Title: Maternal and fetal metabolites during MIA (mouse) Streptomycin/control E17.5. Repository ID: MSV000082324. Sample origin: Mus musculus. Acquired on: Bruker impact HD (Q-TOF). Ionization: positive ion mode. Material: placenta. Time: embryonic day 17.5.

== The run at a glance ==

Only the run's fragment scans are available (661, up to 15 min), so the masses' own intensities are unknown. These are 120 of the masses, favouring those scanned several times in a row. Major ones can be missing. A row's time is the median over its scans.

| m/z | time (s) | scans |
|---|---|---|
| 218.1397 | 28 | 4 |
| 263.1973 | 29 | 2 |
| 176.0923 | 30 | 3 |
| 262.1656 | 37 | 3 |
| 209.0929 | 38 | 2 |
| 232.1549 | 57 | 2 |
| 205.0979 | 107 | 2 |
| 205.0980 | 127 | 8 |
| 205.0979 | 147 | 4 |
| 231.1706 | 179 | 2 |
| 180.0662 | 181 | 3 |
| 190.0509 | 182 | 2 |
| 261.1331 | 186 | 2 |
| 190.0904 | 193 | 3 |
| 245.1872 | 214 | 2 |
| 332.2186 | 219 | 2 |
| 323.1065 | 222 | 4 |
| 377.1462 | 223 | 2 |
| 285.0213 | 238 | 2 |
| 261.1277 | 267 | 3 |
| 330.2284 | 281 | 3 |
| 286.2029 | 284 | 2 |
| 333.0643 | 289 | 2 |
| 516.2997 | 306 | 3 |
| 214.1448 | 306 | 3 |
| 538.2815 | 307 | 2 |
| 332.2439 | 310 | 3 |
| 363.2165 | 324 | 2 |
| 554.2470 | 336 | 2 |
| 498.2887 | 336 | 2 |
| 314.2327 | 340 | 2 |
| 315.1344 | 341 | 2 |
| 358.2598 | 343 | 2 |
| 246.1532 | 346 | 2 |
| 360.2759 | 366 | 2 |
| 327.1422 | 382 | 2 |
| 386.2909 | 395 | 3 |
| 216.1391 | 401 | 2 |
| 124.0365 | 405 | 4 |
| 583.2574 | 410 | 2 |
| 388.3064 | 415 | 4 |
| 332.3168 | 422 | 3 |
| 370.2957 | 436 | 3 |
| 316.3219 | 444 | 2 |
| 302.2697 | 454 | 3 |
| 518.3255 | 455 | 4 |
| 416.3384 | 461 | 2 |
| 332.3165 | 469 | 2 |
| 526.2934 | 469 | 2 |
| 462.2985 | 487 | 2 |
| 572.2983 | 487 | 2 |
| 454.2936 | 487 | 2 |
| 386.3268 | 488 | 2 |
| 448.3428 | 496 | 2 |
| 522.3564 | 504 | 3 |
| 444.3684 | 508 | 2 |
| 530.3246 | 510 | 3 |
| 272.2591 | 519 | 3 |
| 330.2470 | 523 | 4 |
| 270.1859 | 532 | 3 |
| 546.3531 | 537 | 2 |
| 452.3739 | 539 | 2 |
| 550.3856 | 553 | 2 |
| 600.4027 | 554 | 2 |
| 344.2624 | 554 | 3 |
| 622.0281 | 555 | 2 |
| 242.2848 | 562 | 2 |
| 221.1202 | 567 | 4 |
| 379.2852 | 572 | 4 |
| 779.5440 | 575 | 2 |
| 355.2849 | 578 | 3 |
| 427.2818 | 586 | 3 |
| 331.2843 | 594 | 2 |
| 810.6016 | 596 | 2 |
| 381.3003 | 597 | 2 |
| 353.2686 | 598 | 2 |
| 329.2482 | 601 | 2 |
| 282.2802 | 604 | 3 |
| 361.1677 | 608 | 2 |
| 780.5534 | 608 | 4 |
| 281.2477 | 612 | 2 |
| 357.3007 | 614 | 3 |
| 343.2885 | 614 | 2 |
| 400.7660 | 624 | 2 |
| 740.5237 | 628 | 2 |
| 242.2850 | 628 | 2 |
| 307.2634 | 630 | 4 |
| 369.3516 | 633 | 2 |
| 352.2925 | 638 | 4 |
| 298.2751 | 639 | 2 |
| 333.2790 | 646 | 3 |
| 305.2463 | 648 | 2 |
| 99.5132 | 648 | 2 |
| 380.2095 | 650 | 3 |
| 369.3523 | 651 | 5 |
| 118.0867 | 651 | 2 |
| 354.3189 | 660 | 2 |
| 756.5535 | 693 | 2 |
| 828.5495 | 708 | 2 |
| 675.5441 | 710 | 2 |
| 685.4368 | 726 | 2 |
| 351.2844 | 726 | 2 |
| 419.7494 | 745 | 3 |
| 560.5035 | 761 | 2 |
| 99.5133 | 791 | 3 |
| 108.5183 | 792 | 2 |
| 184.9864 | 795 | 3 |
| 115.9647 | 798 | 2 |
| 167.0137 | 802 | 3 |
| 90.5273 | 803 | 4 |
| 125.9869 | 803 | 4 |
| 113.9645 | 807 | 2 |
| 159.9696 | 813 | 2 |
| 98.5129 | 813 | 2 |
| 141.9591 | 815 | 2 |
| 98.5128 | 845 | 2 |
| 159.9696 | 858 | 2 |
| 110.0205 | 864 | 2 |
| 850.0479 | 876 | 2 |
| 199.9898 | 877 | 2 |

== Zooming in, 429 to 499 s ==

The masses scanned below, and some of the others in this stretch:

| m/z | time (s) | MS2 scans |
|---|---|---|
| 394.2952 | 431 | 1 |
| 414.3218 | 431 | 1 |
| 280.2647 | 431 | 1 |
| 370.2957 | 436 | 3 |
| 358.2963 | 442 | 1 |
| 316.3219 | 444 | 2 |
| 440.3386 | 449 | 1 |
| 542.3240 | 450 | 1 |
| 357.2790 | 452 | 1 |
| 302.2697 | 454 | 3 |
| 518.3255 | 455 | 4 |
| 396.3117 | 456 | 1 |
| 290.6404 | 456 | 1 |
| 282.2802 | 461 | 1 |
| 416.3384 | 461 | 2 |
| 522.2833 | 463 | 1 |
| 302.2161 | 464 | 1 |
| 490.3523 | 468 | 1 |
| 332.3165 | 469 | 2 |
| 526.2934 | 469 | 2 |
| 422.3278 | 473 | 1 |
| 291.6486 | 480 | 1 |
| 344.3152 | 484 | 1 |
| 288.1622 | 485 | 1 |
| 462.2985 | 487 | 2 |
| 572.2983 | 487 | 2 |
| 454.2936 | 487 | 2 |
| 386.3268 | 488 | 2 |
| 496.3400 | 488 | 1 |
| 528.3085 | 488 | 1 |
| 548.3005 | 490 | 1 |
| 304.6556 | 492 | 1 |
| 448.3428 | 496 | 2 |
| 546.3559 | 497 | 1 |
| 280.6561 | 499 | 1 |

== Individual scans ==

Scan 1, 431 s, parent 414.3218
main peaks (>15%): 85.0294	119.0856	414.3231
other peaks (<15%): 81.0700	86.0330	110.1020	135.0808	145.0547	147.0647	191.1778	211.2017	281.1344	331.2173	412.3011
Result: Tentative composition C23H44NO5+.
Peak assignments:
81.0700 C6H9+
85.0294 C4H5O2+
119.0856 C9H11+
135.0808 C9H11O+
147.0647 C6H11O4+
414.3231 precursor

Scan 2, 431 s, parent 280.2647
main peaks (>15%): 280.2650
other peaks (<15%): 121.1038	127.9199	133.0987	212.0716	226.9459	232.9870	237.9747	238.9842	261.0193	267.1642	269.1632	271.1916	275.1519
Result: Tentative composition C18H34NO+. Another ion of the same compound would help confirm this.

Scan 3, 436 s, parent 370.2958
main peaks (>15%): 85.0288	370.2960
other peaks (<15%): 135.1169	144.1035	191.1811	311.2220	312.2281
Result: CAR 14:1, C21H39NO4, [M+H]+; acylcarnitine by its class-specific fragments. Double-bond position and branching are not determined.
Peak assignments:
85.0288 C4H5O2+
135.1169 C10H15+
311.2220 C18H31O4+ loss of C3H9N
370.2960 precursor

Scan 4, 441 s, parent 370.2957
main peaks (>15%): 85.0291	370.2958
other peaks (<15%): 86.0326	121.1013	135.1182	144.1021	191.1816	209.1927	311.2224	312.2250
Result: [M+H]+ of CAR 14:1, C21H39NO4 (rule-based lipid annotation).
Peak assignments:
85.0291 C4H5O2+
121.1013 C9H13+
144.1021 C7H14NO2+
311.2224 C18H31O4+ loss of C3H9N
370.2958 precursor

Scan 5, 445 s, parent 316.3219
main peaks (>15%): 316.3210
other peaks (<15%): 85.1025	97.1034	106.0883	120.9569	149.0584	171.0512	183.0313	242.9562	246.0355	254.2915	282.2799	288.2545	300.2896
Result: Tentative composition C19H42NO2+.

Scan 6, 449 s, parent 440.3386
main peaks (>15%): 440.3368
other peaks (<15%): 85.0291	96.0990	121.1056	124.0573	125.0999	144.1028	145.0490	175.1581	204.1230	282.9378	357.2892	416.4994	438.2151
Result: [M+H]+ of CAR 18:2;O, C25H45NO5 (rule-based lipid annotation).
Peak assignments:
85.0291 C4H5O2+
144.1028 C7H14NO2+
145.0490 C6H9O4+
204.1230 C9H18NO4+
440.3368 precursor

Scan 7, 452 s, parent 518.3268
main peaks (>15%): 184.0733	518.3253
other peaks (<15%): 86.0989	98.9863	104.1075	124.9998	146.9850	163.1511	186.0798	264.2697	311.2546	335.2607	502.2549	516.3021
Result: Tentative composition C26H49NO7P+.
Peak assignments:
104.1075 C5H14NO+
124.9998 C2H6O4P+
146.9850 C4H4O4P+
184.0733 C5H15NO4P+
264.2697 C18H34N+
335.2607 C21H35O3+
518.3253 precursor

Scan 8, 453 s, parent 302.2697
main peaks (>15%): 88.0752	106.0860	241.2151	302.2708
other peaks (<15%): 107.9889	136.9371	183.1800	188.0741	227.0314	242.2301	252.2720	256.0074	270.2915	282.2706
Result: C17H36NO3+; most likely C17H35NO3 as [M+H]+. No structure assigned.

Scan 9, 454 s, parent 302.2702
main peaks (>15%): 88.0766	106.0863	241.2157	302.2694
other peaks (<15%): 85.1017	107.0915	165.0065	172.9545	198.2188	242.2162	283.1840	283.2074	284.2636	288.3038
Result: C17H36NO3+; most likely C17H35NO3 as [M+H]+. No structure assigned.

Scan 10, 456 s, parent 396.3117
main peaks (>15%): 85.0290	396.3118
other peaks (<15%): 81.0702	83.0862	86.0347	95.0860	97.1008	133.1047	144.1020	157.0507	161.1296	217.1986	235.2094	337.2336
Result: The ion is C23H42NO4+. Likely class: Fatty Acyls.
Peak assignments:
81.0702 C6H9+
83.0862 C6H11+
85.0290 C4H5O2+
95.0860 C7H11+
97.1008 C7H13+
144.1020 C7H14NO2+
157.0507 C7H9O4+
396.3118 precursor

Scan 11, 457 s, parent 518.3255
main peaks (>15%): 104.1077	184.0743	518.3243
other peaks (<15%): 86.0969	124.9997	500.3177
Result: Fragments are those of a lysophosphatidylcholine. Mass fits LPC 18:3, C26H48NO7P, as [M+H]+. Double-bond position and branching are not determined.
Peak assignments:
86.0969 C5H12N+
104.1077 C5H14NO+
124.9997 C2H6O4P+
184.0743 C5H15NO4P+
518.3243 precursor

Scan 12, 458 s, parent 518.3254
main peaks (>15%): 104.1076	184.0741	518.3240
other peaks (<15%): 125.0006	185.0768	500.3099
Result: Fragments are those of a lysophosphatidylcholine. Mass fits LPC 18:3, C26H48NO7P, as [M+H]+. The chain is known only by its carbons and double bonds.
Peak assignments:
104.1076 C5H14NO+
125.0006 C2H6O4P+
184.0741 C5H15NO4P+
518.3240 precursor

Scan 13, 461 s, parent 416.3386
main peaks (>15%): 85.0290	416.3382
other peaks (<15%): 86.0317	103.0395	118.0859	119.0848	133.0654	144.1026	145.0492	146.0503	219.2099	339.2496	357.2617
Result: acylcarnitine; CAR 16:0;O; C23H45NO5; [M+H]+.
Peak assignments:
85.0290 C4H5O2+
103.0395 C4H7O3+
118.0859 C5H12NO2+
133.0654 C9H9O+
144.1026 C7H14NO2+
145.0492 C6H9O4+
416.3382 precursor

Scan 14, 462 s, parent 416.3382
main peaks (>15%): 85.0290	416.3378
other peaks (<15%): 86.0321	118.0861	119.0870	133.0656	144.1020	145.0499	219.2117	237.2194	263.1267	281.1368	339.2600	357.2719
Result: CAR 16:0;O, C23H45NO5, [M+H]+; acylcarnitine by its class-specific fragments. The places of the oxygens and of any double bond are not determined.
Peak assignments:
85.0290 C4H5O2+
118.0861 C5H12NO2+
133.0656 C9H9O+
144.1020 C7H14NO2+
145.0499 C6H9O4+
219.2117 C16H27+
416.3378 precursor

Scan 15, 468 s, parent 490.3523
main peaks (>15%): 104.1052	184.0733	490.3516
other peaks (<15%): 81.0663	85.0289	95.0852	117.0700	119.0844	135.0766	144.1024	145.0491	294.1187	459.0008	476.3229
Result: By mass alone: 144.1024 C7H14NO2+, 117.0700 C9H9+, 95.0852 C7H11+, 85.0289 C4H5O2+.

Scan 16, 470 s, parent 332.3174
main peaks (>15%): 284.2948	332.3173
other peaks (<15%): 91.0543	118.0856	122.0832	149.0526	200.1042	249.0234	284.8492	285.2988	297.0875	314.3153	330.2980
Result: Tentative composition C19H42NO3+. A better scan would help confirm this.
Peak assignments:
91.0543 C7H7+
118.0856 C5H12NO2+
284.2948 C18H38NO+ loss of CH4O2
332.3173 precursor

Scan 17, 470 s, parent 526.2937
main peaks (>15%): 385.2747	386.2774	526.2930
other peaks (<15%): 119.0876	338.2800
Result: LPE 22:6, C27H44NO7P, [M+H]+; lysophosphatidylethanolamine by its class-specific fragments. The chain is known only by its carbons and double bonds.
Peak assignments:
385.2747 C25H37O3+

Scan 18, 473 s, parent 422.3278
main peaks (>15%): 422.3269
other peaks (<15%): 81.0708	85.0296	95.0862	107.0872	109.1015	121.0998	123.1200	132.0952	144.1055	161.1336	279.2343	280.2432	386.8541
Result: By mass alone: 161.1336 C12H17+, 109.1015 C8H13+, 95.0862 C7H11+, 81.0708 C6H9+.

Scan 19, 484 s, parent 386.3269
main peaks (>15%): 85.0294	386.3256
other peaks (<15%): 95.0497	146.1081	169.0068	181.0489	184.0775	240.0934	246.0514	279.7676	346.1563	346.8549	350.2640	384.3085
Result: Tentative composition C22H44NO4+.

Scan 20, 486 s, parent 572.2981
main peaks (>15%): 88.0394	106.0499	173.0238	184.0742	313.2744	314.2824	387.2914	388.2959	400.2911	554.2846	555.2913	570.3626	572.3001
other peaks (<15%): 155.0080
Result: Tentatively the lipid LPS 22:5 (C28H46NO9P, [M+H]+).
Peak assignments:
88.0394 C3H6NO2+
106.0499 C3H8NO3+
184.0742 C5H15NO4P+
313.2744 C19H37O3+
387.2914 C25H39O3+
572.3001 precursor

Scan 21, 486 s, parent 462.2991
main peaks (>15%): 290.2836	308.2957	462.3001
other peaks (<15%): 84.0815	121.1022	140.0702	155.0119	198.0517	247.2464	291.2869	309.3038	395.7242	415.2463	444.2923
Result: Tentative composition C23H45NO6P+.

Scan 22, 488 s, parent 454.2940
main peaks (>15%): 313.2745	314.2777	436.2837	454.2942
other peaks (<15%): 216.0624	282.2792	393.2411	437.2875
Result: LPE 16:0, C21H44NO7P, [M+H]+; lysophosphatidylethanolamine by its class-specific fragments.
Peak assignments:
282.2792 C18H36NO+
313.2745 C19H37O3+
393.2411 C19H38O6P+ loss of C2H7NO
436.2837 C21H43NO6P+ loss of H2O
454.2942 precursor

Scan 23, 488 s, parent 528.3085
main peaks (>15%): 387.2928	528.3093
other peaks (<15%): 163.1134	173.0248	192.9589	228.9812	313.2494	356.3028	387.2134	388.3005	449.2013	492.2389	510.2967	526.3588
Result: [M+H]+ of LPE 22:5, C27H46NO7P (rule-based lipid annotation). Double-bond position and branching are not determined.
Peak assignments:
173.0248 C6H8NO3P+•
388.3005 C21H43NO3P+
510.2967 C27H45NO6P+ loss of H2O
528.3093 precursor

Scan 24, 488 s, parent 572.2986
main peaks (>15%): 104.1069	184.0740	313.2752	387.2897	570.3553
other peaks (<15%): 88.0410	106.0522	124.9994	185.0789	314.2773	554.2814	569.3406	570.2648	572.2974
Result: Tentative composition C28H47NO9P+. Likely class: Glycerophospholipids. A better scan would help confirm this.
Peak assignments:
104.1069 C5H14NO+
124.9994 C2H6O4P+
184.0740 C5H15NO4P+
313.2752 C19H37O3+
387.2897 C25H39O3+
572.2974 precursor

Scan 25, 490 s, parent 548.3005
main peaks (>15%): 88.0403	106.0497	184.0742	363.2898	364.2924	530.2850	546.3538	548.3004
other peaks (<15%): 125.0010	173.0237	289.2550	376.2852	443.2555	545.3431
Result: Lipid LPS 20:3 (C26H46NO9P, [M+H]+); chains and positions are not fixed.
Peak assignments:
88.0403 C3H6NO2+
106.0497 C3H8NO3+
125.0010 C2H6O4P+
184.0742 C5H15NO4P+
363.2898 C23H39O3+
376.2852 C23H38NO3+
443.2555 C23H40O6P+

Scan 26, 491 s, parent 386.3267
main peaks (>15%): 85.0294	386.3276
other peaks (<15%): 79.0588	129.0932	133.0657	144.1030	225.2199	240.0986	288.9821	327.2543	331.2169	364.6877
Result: acylcarnitine; CAR 15:0; C22H43NO4; [M+H]+.
Peak assignments:
85.0294 C4H5O2+
133.0657 C9H9O+
144.1030 C7H14NO2+
327.2543 C19H35O4+ loss of C3H9N
386.3276 precursor

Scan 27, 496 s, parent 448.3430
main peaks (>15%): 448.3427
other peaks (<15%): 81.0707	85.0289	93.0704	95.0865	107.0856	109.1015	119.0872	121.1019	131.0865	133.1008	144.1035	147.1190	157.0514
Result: Level 3: CAR 20:4 | C27H45NO4 | [M+H]+.
Peak assignments:
81.0707 C6H9+
85.0289 C4H5O2+
93.0704 C7H9+
95.0865 C7H11+
107.0856 C8H11+
109.1015 C8H13+
121.1019 C9H13+
131.0865 C10H11+
133.1008 C10H13+
448.3427 precursor

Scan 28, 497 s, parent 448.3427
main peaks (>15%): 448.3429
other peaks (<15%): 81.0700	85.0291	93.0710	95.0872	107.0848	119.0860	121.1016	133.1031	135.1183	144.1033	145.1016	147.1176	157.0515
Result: The ion is C27H46NO4+.
Peak assignments:
81.0700 C6H9+
85.0291 C4H5O2+
93.0710 C7H9+
119.0860 C9H11+
121.1016 C9H13+
145.1016 C11H13+
147.1176 C11H15+
448.3429 precursor

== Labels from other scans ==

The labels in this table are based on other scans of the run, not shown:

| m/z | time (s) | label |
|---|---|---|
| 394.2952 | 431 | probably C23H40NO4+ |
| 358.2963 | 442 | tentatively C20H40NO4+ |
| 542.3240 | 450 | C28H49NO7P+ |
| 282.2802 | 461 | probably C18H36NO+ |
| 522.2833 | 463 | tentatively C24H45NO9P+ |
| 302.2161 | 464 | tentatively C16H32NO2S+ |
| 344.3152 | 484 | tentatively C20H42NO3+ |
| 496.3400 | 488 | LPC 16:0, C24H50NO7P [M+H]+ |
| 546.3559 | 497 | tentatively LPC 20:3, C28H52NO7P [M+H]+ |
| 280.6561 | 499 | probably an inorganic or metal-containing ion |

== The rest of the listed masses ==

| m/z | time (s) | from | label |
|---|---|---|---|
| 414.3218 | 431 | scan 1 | tentatively C23H44NO5+ |
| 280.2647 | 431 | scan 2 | tentatively C18H34NO+ |
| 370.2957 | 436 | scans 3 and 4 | CAR 14:1, C21H39NO4 [M+H]+ |
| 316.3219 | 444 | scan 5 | tentatively C19H42NO2+ |
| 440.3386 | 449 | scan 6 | CAR 18:2;O, C25H45NO5 [M+H]+ |
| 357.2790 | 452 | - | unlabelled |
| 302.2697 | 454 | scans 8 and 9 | probably C17H35NO3 [M+H]+ |
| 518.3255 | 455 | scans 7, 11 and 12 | LPC 18:3, C26H48NO7P [M+H]+ |
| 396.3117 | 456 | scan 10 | C23H42NO4+ |
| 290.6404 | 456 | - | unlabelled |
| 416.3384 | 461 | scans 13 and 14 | CAR 16:0;O, C23H45NO5 [M+H]+ |
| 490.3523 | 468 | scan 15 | unlabelled |
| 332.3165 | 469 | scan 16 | tentatively C19H42NO3+ |
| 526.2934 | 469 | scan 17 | LPE 22:6, C27H44NO7P [M+H]+ |
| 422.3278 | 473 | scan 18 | unlabelled |
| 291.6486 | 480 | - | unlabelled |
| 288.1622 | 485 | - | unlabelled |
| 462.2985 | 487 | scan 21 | tentatively C23H45NO6P+ |
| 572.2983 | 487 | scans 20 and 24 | tentatively LPS 22:5, C28H46NO9P [M+H]+ |
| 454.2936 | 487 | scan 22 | LPE 16:0, C21H44NO7P [M+H]+ |
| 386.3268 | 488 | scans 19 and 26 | CAR 15:0, C22H43NO4 [M+H]+ |
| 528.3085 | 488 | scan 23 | LPE 22:5, C27H46NO7P [M+H]+ |
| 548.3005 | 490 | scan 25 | LPS 20:3, C26H46NO9P [M+H]+ |
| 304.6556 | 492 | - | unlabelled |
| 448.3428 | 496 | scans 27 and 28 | CAR 20:4, C27H45NO4 [M+H]+ |